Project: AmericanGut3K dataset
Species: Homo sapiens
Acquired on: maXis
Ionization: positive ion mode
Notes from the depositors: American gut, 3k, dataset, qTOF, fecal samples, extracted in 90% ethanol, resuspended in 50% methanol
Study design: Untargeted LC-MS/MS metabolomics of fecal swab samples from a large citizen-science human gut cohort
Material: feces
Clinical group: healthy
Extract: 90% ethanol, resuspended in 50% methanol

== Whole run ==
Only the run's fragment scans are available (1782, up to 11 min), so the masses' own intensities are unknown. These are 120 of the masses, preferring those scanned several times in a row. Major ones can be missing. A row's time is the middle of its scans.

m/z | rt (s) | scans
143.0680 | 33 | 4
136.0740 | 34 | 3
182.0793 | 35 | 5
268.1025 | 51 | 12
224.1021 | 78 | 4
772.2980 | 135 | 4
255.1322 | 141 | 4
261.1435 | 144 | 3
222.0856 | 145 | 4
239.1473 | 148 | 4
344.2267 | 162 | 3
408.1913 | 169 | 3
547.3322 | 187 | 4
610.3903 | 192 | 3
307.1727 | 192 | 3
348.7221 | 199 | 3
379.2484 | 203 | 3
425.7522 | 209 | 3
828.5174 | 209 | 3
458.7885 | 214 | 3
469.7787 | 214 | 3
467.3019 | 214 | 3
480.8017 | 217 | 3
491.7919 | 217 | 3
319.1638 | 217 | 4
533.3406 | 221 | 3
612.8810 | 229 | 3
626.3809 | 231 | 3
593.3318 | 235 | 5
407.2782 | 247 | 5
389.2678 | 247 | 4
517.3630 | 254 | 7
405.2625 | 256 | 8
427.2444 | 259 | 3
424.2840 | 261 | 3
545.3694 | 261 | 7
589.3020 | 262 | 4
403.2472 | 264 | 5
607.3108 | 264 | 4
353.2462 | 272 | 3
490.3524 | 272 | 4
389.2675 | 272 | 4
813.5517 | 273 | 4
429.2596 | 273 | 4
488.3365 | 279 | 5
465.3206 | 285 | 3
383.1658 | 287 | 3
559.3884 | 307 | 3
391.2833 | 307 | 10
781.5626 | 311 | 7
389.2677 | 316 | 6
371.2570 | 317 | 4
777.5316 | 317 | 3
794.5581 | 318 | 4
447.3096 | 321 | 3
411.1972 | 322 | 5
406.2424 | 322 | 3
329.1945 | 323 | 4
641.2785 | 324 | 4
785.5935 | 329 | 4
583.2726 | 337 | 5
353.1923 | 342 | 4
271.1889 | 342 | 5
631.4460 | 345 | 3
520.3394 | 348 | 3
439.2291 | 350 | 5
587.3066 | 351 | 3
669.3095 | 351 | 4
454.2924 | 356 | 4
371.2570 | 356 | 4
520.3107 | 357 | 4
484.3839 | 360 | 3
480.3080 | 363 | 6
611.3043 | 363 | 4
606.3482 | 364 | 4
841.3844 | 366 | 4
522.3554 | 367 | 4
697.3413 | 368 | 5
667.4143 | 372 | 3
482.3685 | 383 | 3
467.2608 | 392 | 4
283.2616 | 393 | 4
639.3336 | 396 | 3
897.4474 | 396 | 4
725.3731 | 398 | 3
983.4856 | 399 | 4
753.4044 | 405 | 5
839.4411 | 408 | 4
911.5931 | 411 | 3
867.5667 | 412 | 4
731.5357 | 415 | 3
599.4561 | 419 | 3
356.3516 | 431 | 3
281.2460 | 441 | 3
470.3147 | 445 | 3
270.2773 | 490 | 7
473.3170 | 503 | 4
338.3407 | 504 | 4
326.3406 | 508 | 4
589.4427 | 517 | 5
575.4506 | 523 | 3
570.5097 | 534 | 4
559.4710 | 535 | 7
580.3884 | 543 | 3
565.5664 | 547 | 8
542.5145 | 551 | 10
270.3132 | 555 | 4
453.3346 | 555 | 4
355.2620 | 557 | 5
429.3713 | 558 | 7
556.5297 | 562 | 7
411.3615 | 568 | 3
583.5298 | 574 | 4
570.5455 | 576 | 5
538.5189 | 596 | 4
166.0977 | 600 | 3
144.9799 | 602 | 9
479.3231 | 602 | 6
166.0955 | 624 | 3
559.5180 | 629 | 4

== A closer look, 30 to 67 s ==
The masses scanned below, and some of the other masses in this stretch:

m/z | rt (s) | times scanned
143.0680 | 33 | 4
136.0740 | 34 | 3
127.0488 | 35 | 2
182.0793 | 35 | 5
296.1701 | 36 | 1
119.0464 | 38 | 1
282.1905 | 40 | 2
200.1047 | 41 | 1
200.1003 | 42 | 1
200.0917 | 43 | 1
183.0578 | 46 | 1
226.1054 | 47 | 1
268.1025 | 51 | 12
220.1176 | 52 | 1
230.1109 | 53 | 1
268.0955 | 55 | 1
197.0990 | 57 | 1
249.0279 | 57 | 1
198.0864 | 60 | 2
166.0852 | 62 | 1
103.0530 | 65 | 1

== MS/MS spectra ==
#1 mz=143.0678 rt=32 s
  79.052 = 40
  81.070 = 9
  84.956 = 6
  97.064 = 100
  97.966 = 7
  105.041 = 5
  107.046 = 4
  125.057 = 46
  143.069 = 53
Losses from the precursor: H2O to 125.057, CH2O2 + H2O to 79.052.

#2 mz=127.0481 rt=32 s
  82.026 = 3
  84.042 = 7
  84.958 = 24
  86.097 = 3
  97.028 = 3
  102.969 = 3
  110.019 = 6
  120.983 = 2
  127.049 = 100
Reads as inorganic or metal-containing ion. This scan alone may not settle the call.

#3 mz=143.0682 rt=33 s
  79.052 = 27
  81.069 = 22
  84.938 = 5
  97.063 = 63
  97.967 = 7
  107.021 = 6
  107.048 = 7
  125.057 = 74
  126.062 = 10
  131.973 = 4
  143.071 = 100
Losses from the precursor: H2O to 125.057, CH2O2 to 97.063, CH2O2 + H2O to 79.052.

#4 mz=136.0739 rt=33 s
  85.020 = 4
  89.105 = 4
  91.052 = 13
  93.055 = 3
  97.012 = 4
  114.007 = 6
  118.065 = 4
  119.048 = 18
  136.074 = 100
The ion is C8H10NO+. This scan alone may not settle the call.

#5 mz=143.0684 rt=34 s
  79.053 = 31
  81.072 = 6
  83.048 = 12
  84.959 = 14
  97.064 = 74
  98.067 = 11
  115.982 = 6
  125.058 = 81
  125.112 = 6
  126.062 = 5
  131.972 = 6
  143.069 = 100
Ion C7H11O3+, likely [M+H]+ of C7H10O3; structure open.
Peak formulas, by exact mass:
m/z 143.069 C7H11O3+ (precursor)
m/z 125.058 C7H9O2+ (H2O lost)
m/z 97.064 C6H9O+ (CH2O2 lost)
m/z 83.048 C5H7O+ (C2H4O2 lost)
m/z 79.053 C6H7+ (CH2O2 + H2O lost)

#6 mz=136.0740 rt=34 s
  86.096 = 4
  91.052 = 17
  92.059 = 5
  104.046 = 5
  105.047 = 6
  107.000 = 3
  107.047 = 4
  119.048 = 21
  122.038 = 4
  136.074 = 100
The ion is C8H10NO+. This scan alone may not settle the call.
Peak formulas, by exact mass:
m/z 136.074 C8H10NO+ (precursor)
m/z 119.048 C8H7O+ (NH3 lost)
m/z 91.052 C7H7+ (CH3NO lost)

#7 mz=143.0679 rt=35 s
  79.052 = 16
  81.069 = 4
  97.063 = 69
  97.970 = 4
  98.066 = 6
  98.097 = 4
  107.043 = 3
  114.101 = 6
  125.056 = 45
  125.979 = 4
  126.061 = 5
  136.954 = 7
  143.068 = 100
Losses from the precursor: H2O to 125.056, CH2O2 + H2O to 79.052.

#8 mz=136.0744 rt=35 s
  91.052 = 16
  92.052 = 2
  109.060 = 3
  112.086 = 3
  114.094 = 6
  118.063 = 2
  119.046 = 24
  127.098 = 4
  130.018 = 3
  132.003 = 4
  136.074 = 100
Tentative composition C8H10NO+. May be an in-source fragment.

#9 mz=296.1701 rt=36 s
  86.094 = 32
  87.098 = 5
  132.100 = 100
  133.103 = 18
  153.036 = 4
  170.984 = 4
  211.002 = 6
Tentative composition C12H26NO7+. This scan alone may not settle the call.
Peak formulas, by exact mass:
m/z 132.100 C6H14NO2+
m/z 86.094 C5H12N+

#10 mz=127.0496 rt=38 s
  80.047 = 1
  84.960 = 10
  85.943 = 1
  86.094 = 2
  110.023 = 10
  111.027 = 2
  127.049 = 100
Tentative composition C5H7N2O2+.

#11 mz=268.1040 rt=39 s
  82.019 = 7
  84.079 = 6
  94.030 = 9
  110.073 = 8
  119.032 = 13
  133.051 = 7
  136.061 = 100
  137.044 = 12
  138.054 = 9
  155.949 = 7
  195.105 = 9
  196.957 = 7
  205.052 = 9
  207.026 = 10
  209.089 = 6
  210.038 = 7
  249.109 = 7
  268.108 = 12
Ion C10H14N5O4+, likely [M+H]+ of C10H13N5O4; structure open.
Peak formulas, by exact mass:
m/z 138.054 C7H8NO2+
m/z 137.044 C5H5N4O+
m/z 136.061 C5H6N5+
m/z 119.032 C4H7O4+
m/z 84.079 C5H10N+

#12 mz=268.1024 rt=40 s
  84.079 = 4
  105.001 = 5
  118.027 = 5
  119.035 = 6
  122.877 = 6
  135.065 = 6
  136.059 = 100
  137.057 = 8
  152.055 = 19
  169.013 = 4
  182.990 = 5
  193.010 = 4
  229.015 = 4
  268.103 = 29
Tentative composition C10H14N5O4+. Class: Purine nucleosides.
Peak formulas, by exact mass:
m/z 268.103 C10H14N5O4+ (precursor)
m/z 152.055 C5H6N5O+
m/z 119.035 C5H3N4+
m/z 118.027 C7H4NO+
m/z 84.079 C5H10N+
Structure candidates for C10H13N5O4 [M+H]+, most likely first:
Adenosine, Nc1ncnc2c1ncn2C1OC(CO)C(O)C1O (0.22)
other (0.78)

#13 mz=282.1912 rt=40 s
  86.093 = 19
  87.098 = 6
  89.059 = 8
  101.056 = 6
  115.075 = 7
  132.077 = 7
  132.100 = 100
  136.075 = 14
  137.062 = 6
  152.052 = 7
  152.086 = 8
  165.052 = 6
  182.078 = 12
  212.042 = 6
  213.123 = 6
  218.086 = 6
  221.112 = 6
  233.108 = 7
Ion C12H28NO6+, likely [M+H]+ of C12H27NO6; structure open. This scan alone may not settle the call.
Peak formulas, by exact mass:
m/z 136.075 C8H10NO+
m/z 132.100 C6H14NO2+
m/z 115.075 C6H11O2+
m/z 89.059 C4H9O2+
Structure candidates for C12H27NO6 [M+H]+, most likely first:
OCCOCCOCCOCCN(CCO)CCO (0.13)
OCCOCCNCCOCCOCCOCCO (0.05)
other (0.82)

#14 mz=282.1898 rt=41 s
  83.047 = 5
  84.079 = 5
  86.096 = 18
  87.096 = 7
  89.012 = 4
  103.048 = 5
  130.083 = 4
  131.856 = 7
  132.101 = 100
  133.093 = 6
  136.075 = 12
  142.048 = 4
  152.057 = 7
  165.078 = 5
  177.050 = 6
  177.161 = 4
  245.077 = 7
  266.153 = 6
Ion C12H28NO6+, likely [M+H]+ of C12H27NO6; structure open. This scan alone may not settle the call.
Peak formulas, by exact mass:
m/z 142.048 C6H8NO3+
m/z 136.075 C8H10NO+
m/z 132.101 C6H14NO2+
m/z 86.096 C5H12N+
m/z 84.079 C5H10N+
Structure candidates for C12H27NO6 [M+H]+, most likely first:
OCCOCCOCCOCCN(CCO)CCO (0.13)
OCCOCCNCCOCCOCCOCCO (0.05)
other (0.82)

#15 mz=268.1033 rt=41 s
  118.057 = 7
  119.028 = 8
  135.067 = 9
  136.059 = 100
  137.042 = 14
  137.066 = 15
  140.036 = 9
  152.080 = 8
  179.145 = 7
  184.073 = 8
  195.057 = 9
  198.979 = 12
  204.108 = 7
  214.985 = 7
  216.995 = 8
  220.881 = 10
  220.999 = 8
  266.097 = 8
Tentative composition C10H14N5O4+.
Peak formulas, by exact mass:
m/z 152.080 C7H10N3O+
Structure candidates for C10H13N5O4 [M+H]+, most likely first:
Adenosine, Nc1ncnc2c1ncn2C1OC(CO)C(O)C1O (0.26)
other (0.74)

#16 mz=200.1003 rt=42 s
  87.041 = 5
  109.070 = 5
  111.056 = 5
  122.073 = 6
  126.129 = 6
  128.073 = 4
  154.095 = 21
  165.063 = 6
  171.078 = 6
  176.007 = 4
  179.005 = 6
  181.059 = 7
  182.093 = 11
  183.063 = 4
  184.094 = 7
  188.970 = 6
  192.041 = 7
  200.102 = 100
Losses from the precursor: H2O + NH3 to 165.063, CH2O2 to 154.095.

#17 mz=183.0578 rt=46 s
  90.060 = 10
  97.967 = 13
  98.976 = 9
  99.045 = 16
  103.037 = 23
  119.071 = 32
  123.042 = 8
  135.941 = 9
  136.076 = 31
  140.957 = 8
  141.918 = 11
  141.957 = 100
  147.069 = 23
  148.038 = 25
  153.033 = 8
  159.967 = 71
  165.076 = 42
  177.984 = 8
Not annotated.

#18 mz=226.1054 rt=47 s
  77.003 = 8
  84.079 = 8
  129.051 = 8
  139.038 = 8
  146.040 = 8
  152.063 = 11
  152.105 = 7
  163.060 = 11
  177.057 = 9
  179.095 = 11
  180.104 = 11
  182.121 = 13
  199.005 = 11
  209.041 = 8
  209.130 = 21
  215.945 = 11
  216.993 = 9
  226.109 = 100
Losses from the precursor: C2H2O3 to 152.105. Low-mass fragments fit 84.079 C5H10N+.

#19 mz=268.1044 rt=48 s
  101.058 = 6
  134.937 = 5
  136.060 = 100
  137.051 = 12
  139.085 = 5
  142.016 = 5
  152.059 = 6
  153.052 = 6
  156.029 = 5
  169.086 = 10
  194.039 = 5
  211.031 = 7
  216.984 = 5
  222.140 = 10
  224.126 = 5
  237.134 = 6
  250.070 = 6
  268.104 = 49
Tentatively Adenosine, Nc1ncnc2c1ncn2C1OC(CO)C(O)C1O or a related isomer (C10H13N5O4, [M+H]+). This scan alone may not settle the call.
Peak formulas, by exact mass:
m/z 268.104 C10H14N5O4+ (precursor)
m/z 139.085 C7H11N2O+
m/z 101.058 C5H9O2+
Structure candidates for C10H13N5O4 [M+H]+, most likely first:
Adenosine, Nc1ncnc2c1ncn2C1OC(CO)C(O)C1O (0.32)
2-(hydroxymethyl)-5-(2-imino-1H-purin-9-yl)oxolane-3,4-diol, N=c1nc2c(c[nH]1)ncn2C1OC(CO)C(O)C1O (0.04)
2-(6-aminopurin-9-yl)-5-(hydroxymethyl)oxolane-2,3-diol, Nc1ncnc2c1ncn2C1(O)OC(CO)CC1O (0.03)
other (0.61)

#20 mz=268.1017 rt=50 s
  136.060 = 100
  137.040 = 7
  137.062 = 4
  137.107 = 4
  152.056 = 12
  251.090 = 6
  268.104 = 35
Tentative composition C10H14N5O4+.
Peak formulas, by exact mass:
m/z 268.104 C10H14N5O4+ (precursor)
m/z 152.056 C5H6N5O+
m/z 137.107 C8H13N2+
m/z 136.060 C5H6N5+
Structure candidates for C10H13N5O4 [M+H]+, most likely first:
Adenosine, Nc1ncnc2c1ncn2C1OC(CO)C(O)C1O (0.11)
other (0.89)

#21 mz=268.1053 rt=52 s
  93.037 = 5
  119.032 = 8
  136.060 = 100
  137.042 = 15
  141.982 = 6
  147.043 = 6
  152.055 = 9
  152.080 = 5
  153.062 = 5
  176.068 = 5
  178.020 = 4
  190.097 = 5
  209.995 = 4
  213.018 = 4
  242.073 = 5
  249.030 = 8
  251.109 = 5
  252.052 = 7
Tentatively Adenosine, Nc1ncnc2c1ncn2C1OC(CO)C(O)C1O or a related isomer (C10H13N5O4, [M+H]+). Class: Purine nucleosides.
Peak formulas, by exact mass:
m/z 152.080 C7H10N3O+
m/z 152.055 C5H6N5O+
m/z 136.060 C5H6N5+
m/z 119.032 C4H7O4+
Structure candidates for C10H13N5O4 [M+H]+, most likely first:
Adenosine, Nc1ncnc2c1ncn2C1OC(CO)C(O)C1O (0.36)
2-(hydroxymethyl)-5-(2-imino-1H-purin-9-yl)oxolane-3,4-diol, N=c1nc2c(c[nH]1)ncn2C1OC(CO)C(O)C1O (0.04)
2-(6-aminopurin-9-yl)-5-(hydroxymethyl)oxolane-2,3-diol, Nc1ncnc2c1ncn2C1(O)OC(CO)CC1O (0.04)
other (0.56)

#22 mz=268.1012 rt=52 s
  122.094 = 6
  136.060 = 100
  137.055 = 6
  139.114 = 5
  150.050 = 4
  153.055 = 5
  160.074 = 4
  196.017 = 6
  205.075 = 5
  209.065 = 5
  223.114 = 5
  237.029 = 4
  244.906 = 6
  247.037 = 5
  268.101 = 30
Ion C10H14N5O4+, likely [M+H]+ of C10H13N5O4; structure open. This scan alone may not settle the call.
Peak formulas, by exact mass:
m/z 268.101 C10H14N5O4+ (precursor)
m/z 209.065 C8H9N4O3+ (C2H5NO lost)
m/z 150.050 C3H8N3O4+
m/z 137.055 C3H9N2O4+
Structure candidates for C10H13N5O4 [M+H]+, most likely first:
Adenosine, Nc1ncnc2c1ncn2C1OC(CO)C(O)C1O (0.24)
2-(hydroxymethyl)-5-(2-imino-1H-purin-9-yl)oxolane-3,4-diol, N=c1nc2c(c[nH]1)ncn2C1OC(CO)C(O)C1O (0.03)
other (0.73)

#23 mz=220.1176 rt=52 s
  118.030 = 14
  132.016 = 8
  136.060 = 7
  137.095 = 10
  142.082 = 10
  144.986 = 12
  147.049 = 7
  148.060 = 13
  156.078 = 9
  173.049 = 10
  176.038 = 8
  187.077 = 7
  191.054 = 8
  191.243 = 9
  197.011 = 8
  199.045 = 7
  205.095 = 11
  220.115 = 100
The ion is C9H18NO5+. This scan alone may not settle the call.

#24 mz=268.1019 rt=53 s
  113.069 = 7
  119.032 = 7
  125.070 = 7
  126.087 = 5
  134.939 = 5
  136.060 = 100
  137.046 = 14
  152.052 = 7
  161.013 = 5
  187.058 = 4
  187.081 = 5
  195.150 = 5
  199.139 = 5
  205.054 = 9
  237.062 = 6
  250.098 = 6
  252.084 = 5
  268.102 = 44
Ion C10H14N5O4+, likely [M+H]+ of C10H13N5O4; structure open. Class: Purine nucleosides.
Peak formulas, by exact mass:
m/z 268.102 C10H14N5O4+ (precursor)
m/z 237.062 C9H9N4O4+ (CH5N lost)
m/z 187.081 C6H11N4O3+ (C4H3NO lost)
m/z 187.058 C9H7N4O+
m/z 137.046 C5H5N4O+
m/z 125.070 C6H9N2O+
m/z 119.032 C4H7O4+
m/z 113.069 C5H9N2O+
Structure candidates for C10H13N5O4 [M+H]+, most likely first:
Adenosine, Nc1ncnc2c1ncn2C1OC(CO)C(O)C1O (0.26)
2-(hydroxymethyl)-5-(2-imino-1H-purin-9-yl)oxolane-3,4-diol, N=c1nc2c(c[nH]1)ncn2C1OC(CO)C(O)C1O (0.03)
other (0.71)

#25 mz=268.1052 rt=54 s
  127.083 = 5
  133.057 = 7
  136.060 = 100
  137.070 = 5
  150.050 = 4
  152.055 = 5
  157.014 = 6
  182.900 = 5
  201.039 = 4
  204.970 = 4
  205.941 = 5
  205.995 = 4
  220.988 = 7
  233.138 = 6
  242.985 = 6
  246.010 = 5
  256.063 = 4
Ion C10H14N5O4+, likely [M+H]+ of C10H13N5O4; structure open. This scan alone may not settle the call.
Peak formulas, by exact mass:
m/z 201.039 C9H5N4O2+
m/z 152.055 C5H6N5O+
m/z 150.050 C3H8N3O4+
m/z 137.070 C7H9N2O+
m/z 136.060 C5H6N5+
Structure candidates for C10H13N5O4 [M+H]+, most likely first:
Adenosine, Nc1ncnc2c1ncn2C1OC(CO)C(O)C1O (0.24)
2-(hydroxymethyl)-5-(2-imino-1H-purin-9-yl)oxolane-3,4-diol, N=c1nc2c(c[nH]1)ncn2C1OC(CO)C(O)C1O (0.03)
other (0.73)

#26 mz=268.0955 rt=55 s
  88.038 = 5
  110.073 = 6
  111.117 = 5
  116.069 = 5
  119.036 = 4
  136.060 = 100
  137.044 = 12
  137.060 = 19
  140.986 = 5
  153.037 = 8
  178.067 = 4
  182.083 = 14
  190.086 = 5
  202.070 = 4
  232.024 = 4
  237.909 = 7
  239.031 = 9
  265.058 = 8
Low-mass fragments fit 111.117 C8H15+, 88.038 C3H6NO2+.

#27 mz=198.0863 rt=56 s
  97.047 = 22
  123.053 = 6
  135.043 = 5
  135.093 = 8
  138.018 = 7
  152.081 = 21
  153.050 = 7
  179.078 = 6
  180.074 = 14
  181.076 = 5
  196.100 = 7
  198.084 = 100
Losses from the precursor: H2O to 180.074, C2H5NO2 to 123.053.

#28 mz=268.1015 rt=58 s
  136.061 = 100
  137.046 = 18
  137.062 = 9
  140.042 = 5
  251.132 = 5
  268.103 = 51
[M+H]+ of C10H13N5O4, probably Adenosine, Nc1ncnc2c1ncn2C1OC(CO)C(O)C1O.
Peak formulas, by exact mass:
m/z 268.103 C10H14N5O4+ (precursor)
m/z 136.061 C5H6N5+ protonated adenine
Structure candidates for C10H13N5O4 [M+H]+, most likely first:
Adenosine, Nc1ncnc2c1ncn2C1OC(CO)C(O)C1O (0.86)
other (0.14)

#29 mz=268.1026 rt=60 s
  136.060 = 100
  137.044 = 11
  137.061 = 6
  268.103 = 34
[M+H]+ of C10H13N5O4, probably Adenosine, Nc1ncnc2c1ncn2C1OC(CO)C(O)C1O.
Peak formulas, by exact mass:
m/z 268.103 C10H14N5O4+ (precursor)
m/z 137.044 C5H5N4O+
Structure candidates for C10H13N5O4 [M+H]+, most likely first:
Adenosine, Nc1ncnc2c1ncn2C1OC(CO)C(O)C1O (0.90)
other (0.10)

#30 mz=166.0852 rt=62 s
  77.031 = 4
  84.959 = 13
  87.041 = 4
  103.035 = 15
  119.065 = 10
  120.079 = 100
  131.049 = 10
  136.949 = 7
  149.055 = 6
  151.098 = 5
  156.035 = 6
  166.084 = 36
Ion C9H12NO2+, likely [M+H]+ of C9H11NO2; structure open.
Peak formulas, by exact mass:
m/z 166.084 C9H12NO2+ (precursor)
m/z 131.049 C9H7O+ (H2O + NH3 lost)
m/z 120.079 C8H10N+ (CH2O2 lost)
Structure candidates, most likely first:
Phenylalanine, NC(Cc1ccccc1)C(=O)O as [M+H]+ (0.13)
Cinnamic acid, O=C(O)C=Cc1ccccc1 as [M+NH4]+ (0.04)
other (0.83)

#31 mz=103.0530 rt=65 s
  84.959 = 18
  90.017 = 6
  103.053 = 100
Tentative composition C8H7+. May be an in-source fragment.

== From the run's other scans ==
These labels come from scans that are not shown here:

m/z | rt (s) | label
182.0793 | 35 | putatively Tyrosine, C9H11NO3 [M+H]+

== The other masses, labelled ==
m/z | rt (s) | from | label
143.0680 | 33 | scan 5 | probably C7H10O3 [M+H]+
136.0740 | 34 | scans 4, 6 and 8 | probably C8H10NO+
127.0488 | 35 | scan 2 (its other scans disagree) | probably an inorganic or metal-containing ion
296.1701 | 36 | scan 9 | tentatively C12H26NO7+
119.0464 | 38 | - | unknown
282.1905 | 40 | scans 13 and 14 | probably C12H27NO6 [M+H]+
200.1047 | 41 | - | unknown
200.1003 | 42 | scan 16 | unknown
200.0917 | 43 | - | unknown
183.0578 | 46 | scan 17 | unknown
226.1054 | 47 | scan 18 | unknown
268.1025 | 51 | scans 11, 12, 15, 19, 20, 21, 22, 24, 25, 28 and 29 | likely Adenosine, C10H13N5O4 [M+H]+
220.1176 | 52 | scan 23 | probably C9H18NO5+
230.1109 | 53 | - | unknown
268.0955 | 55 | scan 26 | unknown
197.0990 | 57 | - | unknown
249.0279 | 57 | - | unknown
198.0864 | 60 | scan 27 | unknown
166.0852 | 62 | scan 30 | probably C9H11NO2 [M+H]+
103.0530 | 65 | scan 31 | tentatively C8H7+